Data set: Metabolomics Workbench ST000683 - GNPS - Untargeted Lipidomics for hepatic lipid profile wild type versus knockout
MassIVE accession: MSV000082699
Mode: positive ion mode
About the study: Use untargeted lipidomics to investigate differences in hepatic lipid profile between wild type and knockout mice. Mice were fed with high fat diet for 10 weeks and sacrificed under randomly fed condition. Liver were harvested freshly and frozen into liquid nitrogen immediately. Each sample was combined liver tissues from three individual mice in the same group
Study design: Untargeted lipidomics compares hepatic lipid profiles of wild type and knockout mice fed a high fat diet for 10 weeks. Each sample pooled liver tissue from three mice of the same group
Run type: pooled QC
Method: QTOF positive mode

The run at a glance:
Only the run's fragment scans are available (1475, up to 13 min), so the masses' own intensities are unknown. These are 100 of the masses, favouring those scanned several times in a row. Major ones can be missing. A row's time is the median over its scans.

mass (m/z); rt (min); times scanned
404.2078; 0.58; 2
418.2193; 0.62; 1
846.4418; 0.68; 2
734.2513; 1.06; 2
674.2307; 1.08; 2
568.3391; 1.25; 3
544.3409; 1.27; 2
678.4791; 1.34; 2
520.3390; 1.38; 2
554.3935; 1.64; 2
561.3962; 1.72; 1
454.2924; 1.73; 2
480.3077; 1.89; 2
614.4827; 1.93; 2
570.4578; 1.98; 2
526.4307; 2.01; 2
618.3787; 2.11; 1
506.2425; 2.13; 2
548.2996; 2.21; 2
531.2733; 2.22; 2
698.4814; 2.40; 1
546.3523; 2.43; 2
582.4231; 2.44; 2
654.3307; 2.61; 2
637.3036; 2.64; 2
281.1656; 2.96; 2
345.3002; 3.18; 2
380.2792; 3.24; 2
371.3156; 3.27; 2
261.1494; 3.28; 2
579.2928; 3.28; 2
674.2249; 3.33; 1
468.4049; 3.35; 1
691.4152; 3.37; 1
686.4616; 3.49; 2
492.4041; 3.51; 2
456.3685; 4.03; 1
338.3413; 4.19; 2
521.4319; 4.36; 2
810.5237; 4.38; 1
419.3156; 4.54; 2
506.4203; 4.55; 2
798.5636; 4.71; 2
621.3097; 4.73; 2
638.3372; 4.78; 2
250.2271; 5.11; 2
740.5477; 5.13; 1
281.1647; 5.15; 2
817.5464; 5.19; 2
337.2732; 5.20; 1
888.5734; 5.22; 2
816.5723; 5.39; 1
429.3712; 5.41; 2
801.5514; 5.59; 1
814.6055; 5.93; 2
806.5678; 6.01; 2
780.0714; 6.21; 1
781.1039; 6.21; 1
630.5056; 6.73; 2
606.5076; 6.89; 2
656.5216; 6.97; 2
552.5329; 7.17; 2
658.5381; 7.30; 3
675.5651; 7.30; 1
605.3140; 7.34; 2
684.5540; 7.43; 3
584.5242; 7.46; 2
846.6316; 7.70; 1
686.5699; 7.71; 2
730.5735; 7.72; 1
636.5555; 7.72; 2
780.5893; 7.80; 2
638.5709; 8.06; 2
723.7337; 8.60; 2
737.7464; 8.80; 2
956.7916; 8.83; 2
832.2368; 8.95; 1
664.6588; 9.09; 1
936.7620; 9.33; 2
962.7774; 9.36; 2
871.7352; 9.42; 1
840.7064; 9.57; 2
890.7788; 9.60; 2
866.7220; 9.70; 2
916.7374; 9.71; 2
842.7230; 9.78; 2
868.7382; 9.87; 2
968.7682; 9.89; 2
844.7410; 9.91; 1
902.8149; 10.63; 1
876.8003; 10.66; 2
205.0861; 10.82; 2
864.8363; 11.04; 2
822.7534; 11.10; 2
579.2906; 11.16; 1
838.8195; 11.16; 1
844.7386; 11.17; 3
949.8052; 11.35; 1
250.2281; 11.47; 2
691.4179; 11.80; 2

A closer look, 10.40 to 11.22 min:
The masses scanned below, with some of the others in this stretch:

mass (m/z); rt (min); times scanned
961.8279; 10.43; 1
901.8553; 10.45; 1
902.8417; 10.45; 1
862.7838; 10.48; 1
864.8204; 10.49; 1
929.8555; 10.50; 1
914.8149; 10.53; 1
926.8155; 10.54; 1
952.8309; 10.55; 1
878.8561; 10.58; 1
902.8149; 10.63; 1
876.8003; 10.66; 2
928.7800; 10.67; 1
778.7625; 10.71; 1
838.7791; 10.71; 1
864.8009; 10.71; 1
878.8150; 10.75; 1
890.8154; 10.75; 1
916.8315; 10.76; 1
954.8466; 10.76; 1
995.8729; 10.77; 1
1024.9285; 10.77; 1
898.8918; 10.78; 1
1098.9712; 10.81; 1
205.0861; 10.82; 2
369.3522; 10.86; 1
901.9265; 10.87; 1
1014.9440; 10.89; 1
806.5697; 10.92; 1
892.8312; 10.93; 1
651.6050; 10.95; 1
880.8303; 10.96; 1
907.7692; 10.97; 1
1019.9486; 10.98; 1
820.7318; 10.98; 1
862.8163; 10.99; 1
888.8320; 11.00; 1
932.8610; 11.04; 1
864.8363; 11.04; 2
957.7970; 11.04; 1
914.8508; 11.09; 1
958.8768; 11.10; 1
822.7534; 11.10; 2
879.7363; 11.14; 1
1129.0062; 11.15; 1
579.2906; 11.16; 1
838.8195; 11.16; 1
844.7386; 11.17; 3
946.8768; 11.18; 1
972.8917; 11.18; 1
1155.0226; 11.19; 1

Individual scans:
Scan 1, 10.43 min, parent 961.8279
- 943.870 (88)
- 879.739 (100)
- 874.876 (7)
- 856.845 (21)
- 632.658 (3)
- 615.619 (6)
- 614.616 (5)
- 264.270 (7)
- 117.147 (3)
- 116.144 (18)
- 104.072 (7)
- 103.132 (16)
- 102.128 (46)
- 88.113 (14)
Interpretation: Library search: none. Formula: undetermined. By mass alone: 116.144 C7H18N+, 104.072 C4H10NO2+, 102.128 C6H16N+.

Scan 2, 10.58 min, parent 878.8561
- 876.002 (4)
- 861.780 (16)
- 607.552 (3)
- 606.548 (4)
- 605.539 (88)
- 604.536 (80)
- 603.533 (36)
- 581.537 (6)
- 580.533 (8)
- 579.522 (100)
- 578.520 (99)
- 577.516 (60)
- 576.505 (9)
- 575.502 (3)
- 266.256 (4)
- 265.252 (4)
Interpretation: Best ion formula, uncertain: C56H112NO5+. Some main peaks are unassigned, so the spectrum may be mixed.

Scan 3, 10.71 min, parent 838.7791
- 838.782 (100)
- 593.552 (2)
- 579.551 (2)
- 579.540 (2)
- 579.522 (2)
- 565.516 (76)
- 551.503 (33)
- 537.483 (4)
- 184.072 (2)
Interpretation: Best ion formula, uncertain: C52H104NO6+. This scan alone may not settle the call.

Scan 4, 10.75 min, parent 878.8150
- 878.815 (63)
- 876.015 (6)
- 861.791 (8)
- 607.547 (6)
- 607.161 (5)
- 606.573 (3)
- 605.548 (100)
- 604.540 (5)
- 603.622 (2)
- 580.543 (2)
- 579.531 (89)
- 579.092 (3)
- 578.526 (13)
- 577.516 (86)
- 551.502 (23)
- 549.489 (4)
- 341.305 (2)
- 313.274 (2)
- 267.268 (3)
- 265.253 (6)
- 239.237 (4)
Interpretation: triacylglycerol; TG 52:1; C55H104O6; [M+NH4]+. Sum composition; the individual chains are not resolved.
Peaks: 878.815 precursor; 861.791 C55H105O6+; 605.548 C39H73O4+; 577.516 C37H69O4+; 551.502 C35H67O4+; 265.253 C18H33O+

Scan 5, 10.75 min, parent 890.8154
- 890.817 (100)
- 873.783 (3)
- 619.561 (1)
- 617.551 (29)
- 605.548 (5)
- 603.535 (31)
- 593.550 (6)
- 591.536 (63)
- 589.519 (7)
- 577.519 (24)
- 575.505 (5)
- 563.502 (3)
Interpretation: triacylglycerol; TG 53:2; C56H104O6; [M+NH4]+.
Peaks: 890.817 precursor; 617.551 C40H73O4+; 605.548 C39H73O4+; 603.535 C39H71O4+; 593.550 C38H73O4+; 591.536 C38H71O4+; 589.519 C38H69O4+; 577.519 C37H69O4+; 575.505 C37H67O4+; 563.502 C36H67O4+

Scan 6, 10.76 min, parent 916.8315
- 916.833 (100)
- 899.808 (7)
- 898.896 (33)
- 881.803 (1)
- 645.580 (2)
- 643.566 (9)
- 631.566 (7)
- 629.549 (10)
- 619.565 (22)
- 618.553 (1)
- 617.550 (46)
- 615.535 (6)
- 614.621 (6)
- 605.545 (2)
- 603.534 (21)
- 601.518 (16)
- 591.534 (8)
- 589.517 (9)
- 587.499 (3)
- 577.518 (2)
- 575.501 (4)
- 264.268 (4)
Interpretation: triacylglycerol; TG 55:3; C58H106O6; [M+NH4]+.
Peaks: 916.833 precursor; 899.808 C58H107O6+; 643.566 C42H75O4+; 631.566 C41H75O4+; 629.549 C41H73O4+; 619.565 C40H75O4+; 617.550 C40H73O4+; 615.535 C40H71O4+; 614.621 C42H80NO+; 603.534 C39H71O4+; 601.518 C39H69O4+; 591.534 C38H71O4+; 589.517 C38H69O4+; 577.518 C37H69O4+; 575.501 C37H67O4+; 264.268 C18H34N+

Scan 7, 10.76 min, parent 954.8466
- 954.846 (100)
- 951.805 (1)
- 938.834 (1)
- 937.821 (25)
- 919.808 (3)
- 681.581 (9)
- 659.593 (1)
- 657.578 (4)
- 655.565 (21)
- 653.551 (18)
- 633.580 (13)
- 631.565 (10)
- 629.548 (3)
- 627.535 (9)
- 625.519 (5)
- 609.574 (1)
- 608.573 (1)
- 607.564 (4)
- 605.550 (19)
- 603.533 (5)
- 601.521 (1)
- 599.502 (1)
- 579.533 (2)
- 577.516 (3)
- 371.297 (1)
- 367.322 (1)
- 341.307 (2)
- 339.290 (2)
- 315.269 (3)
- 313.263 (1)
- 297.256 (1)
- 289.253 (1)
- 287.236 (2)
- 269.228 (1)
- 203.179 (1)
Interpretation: Level 3: TG 58:5 | C61H108O6 | [M+NH4]+.
Peaks: 954.846 precursor; 937.821 C61H109O6+; 919.808 C61H107O5+; 681.581 C45H77O4+; 655.565 C43H75O4+; 653.551 C43H73O4+; 633.580 C41H77O4+; 631.565 C41H75O4+; 629.548 C41H73O4+; 627.535 C41H71O4+; 625.519 C41H69O4+; 607.564 C39H75O4+; 605.550 C39H73O4+; 603.533 C39H71O4+; 599.502 C39H67O4+; 579.533 C37H71O4+; 341.307 C21H41O3+; 339.290 C21H39O3+; 315.269 C22H35O+; 287.236 C20H31O+; 203.179 C15H23+

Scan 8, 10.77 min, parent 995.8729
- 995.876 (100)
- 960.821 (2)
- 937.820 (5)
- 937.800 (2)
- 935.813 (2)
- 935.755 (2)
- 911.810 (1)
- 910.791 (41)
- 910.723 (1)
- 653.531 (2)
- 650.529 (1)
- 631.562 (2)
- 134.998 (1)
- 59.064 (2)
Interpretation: Composition C63H115N2O6+; not identified further. Another ion of the same compound would help confirm this.

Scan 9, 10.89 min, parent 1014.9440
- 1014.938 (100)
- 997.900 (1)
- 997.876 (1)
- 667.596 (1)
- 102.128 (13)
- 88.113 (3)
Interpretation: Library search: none. Formula: undetermined. By mass alone: 102.128 C6H16N+, 88.113 C5H14N+.

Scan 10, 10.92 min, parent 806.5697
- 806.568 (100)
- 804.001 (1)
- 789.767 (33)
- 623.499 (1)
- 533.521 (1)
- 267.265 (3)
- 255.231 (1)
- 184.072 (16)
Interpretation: Best ion formula, uncertain: C46H81NO8P+.

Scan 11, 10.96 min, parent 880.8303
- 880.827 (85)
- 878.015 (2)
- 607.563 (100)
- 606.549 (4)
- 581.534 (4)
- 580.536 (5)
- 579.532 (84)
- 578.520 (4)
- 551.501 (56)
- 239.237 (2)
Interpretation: triacylglycerol; TG 52:0; C55H106O6; [M+NH4]+. Sum composition; the individual chains are not resolved.
Peaks: 880.827 precursor; 607.563 C39H75O4+; 579.532 C37H71O4+; 551.501 C35H67O4+

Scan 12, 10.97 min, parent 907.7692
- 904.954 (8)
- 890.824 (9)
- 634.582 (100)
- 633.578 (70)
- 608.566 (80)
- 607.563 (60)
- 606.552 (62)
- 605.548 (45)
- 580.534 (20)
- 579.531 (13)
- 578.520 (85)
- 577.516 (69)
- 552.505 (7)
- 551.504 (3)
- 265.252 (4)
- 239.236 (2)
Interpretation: Comes out with scan 11, and the two masses fit one molecule, C55H106O6, as [M+NH4]+ there and [M+2Na-H]+ here. Without that clue: Composition C57H104NaO6+; not identified further. Another ion of the same compound would help confirm this.

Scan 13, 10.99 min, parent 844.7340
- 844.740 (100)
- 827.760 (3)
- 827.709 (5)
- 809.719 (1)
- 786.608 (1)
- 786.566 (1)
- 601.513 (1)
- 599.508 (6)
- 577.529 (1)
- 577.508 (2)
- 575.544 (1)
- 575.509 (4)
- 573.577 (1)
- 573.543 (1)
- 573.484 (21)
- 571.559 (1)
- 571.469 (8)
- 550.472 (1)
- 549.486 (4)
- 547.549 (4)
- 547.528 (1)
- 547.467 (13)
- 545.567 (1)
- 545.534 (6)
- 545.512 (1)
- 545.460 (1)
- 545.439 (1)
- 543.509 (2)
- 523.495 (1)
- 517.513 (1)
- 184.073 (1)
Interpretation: Composition C51H99NNaO6+; not identified further. Another ion of the same compound would help confirm this. Confidence 0.98.
Peaks: 844.740 precursor; 827.709 C51H96NaO6+; 573.543 C35H73O5+; 573.484 C35H66NaO4+; 571.469 C35H64NaO4+; 547.467 C33H64NaO4+; 545.512 C33H69O5+; 543.509 C35H68NaO2+

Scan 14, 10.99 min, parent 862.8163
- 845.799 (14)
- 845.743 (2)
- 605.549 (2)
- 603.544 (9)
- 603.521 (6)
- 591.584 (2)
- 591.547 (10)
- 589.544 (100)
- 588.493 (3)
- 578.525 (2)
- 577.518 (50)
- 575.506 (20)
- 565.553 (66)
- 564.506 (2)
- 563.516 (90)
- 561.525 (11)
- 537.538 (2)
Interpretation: Composition C55H108NO5+; not identified further. Confidence 0.95.
Peaks: 845.799 C55H105O5+; 589.544 C38H71NO3+•; 577.518 C37H69O4+; 565.553 C37H73O3+; 561.525 C37H69O3+

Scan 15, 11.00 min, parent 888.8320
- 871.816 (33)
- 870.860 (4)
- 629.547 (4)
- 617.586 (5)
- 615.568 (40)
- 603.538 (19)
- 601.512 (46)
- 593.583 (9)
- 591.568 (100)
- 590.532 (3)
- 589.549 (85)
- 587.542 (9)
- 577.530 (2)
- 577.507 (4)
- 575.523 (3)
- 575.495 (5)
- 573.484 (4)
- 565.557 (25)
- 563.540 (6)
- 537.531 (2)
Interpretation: Best ion formula, uncertain: C57H110NO5+.
Peaks: 871.816 C57H107O5+; 617.586 C41H77O3+; 615.568 C41H75O3+; 603.538 C39H71O4+; 591.568 C39H75O3+; 587.542 C39H71O3+; 565.557 C37H73O3+; 563.540 C37H71O3+

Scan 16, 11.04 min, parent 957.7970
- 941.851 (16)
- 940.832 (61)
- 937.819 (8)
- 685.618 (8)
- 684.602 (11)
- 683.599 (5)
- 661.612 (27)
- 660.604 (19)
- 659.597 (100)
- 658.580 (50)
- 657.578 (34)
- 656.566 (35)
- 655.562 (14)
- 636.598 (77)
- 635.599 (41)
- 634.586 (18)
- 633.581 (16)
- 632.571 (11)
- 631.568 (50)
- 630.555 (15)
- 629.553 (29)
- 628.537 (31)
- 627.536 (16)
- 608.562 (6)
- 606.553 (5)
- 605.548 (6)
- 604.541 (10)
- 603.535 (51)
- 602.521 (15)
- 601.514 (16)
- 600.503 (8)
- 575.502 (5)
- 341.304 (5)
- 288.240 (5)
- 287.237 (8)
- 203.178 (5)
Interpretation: Probably PE 50:2, C55H106NO8P, as [M+NH4]+. Confidence 0.76.
Peaks: 660.604 C39H83NO4P+; 631.568 C41H75O4+; 608.562 C38H74NO4+; 603.535 C39H71O4+; 341.304 C21H41O3+; 287.237 C20H31O+

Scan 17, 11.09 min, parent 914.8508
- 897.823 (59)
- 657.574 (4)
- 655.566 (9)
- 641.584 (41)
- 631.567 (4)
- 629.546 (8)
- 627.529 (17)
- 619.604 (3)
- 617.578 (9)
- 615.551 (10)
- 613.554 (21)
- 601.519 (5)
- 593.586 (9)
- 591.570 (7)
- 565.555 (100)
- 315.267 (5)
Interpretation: Best ion formula, uncertain: C59H112NO5+.
Peaks: 897.823 C59H109O5+; 641.584 C43H77O3+; 631.567 C41H75O4+; 613.554 C41H73O3+; 601.519 C39H69O4+; 593.586 C39H77O3+; 591.570 C39H75O3+; 565.555 C37H73O3+; 315.267 C22H35O+

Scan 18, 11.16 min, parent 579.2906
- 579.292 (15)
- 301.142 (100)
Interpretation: Composition C32H44NaO8+; not identified further. Confidence 0.93.
Peaks: 579.292 precursor; 301.142 C16H22NaO4+

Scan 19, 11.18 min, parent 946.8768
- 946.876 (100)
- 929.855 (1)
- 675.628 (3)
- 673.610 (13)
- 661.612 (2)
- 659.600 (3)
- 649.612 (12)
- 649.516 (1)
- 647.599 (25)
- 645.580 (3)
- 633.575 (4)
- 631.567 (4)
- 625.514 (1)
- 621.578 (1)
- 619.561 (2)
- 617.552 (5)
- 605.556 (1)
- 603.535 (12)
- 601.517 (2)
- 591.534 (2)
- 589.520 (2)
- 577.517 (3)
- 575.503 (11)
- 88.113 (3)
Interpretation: Composition C60H116NO6+; not identified further. Confidence 1.00. Likely class: Glycerolipids.
Peaks: 946.876 precursor; 675.628 C44H83O4+; 673.610 C44H81O4+; 661.612 C43H81O4+; 659.600 C43H79O4+; 649.612 C42H81O4+; 647.599 C42H79O4+; 645.580 C42H77O4+; 631.567 C41H75O4+; 617.552 C40H73O4+; 603.535 C39H71O4+; 591.534 C38H71O4+; 589.520 C38H69O4+; 577.517 C37H69O4+; 575.503 C37H67O4+

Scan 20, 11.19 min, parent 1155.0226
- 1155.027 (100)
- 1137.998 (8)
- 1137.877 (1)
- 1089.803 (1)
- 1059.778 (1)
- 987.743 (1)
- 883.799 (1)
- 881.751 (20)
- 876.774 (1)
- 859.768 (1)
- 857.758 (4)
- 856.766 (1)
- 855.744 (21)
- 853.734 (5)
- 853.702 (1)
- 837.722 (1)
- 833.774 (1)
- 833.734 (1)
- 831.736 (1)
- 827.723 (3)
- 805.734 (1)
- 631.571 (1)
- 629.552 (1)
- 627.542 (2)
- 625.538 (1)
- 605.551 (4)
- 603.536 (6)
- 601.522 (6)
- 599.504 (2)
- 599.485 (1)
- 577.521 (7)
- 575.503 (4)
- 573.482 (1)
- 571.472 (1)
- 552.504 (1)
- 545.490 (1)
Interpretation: Composition C73H136NO8+; not identified further. Confidence 0.99. Likely class: Glycerolipids.
Peaks: 1155.027 precursor; 1137.998 C73H133O8+; 883.799 C54H107O8+; 881.751 C56H99NO6+•; 857.758 C55H101O6+; 855.744 C55H99O6+

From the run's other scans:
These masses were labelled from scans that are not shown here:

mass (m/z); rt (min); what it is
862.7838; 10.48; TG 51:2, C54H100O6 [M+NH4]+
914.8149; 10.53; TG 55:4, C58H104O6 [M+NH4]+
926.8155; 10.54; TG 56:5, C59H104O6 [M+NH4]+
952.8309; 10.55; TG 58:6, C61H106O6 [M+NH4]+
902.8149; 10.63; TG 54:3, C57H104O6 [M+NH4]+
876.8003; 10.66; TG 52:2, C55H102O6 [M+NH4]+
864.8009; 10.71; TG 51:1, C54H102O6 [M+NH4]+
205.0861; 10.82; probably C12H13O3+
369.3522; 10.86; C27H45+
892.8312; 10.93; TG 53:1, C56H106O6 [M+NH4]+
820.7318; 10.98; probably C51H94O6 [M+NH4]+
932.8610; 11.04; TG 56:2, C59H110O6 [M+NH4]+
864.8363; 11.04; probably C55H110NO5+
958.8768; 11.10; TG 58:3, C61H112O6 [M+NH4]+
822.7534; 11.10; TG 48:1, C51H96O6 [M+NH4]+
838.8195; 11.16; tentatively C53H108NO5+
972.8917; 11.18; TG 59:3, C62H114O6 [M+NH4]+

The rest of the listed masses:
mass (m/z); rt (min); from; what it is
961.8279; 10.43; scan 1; unknown
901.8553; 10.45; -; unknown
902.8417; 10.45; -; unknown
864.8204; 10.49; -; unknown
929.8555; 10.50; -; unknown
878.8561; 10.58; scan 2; tentatively C56H112NO5+ (the spectrum may be mixed)
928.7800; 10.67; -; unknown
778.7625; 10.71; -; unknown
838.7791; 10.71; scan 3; tentatively C52H104NO6+
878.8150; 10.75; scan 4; TG 52:1, C55H104O6 [M+NH4]+
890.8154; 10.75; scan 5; TG 53:2, C56H104O6 [M+NH4]+
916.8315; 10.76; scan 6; TG 55:3, C58H106O6 [M+NH4]+
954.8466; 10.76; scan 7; TG 58:5, C61H108O6 [M+NH4]+
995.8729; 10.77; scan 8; probably C63H115N2O6+
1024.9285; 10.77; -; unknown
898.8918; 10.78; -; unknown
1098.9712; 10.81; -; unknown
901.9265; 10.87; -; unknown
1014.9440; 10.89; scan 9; unknown
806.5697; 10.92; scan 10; tentatively C46H81NO8P+
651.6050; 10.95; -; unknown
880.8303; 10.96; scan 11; TG 52:0, C55H106O6 [M+NH4]+
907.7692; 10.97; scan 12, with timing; probably C57H104NaO6+, though it may just be [M+2Na-H]+ of the molecule that gives 880.8303 (TG 52:0)
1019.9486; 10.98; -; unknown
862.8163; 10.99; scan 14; C55H108NO5+
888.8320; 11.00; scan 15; tentatively C57H110NO5+
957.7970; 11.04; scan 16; likely PE 50:2, C55H106NO8P [M+NH4]+
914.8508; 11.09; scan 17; tentatively C59H112NO5+
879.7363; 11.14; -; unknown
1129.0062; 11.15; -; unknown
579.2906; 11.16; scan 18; C32H44NaO8+
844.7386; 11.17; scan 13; probably C51H99NNaO6+
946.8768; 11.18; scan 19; C60H116NO6+
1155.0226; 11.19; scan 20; C73H136NO8+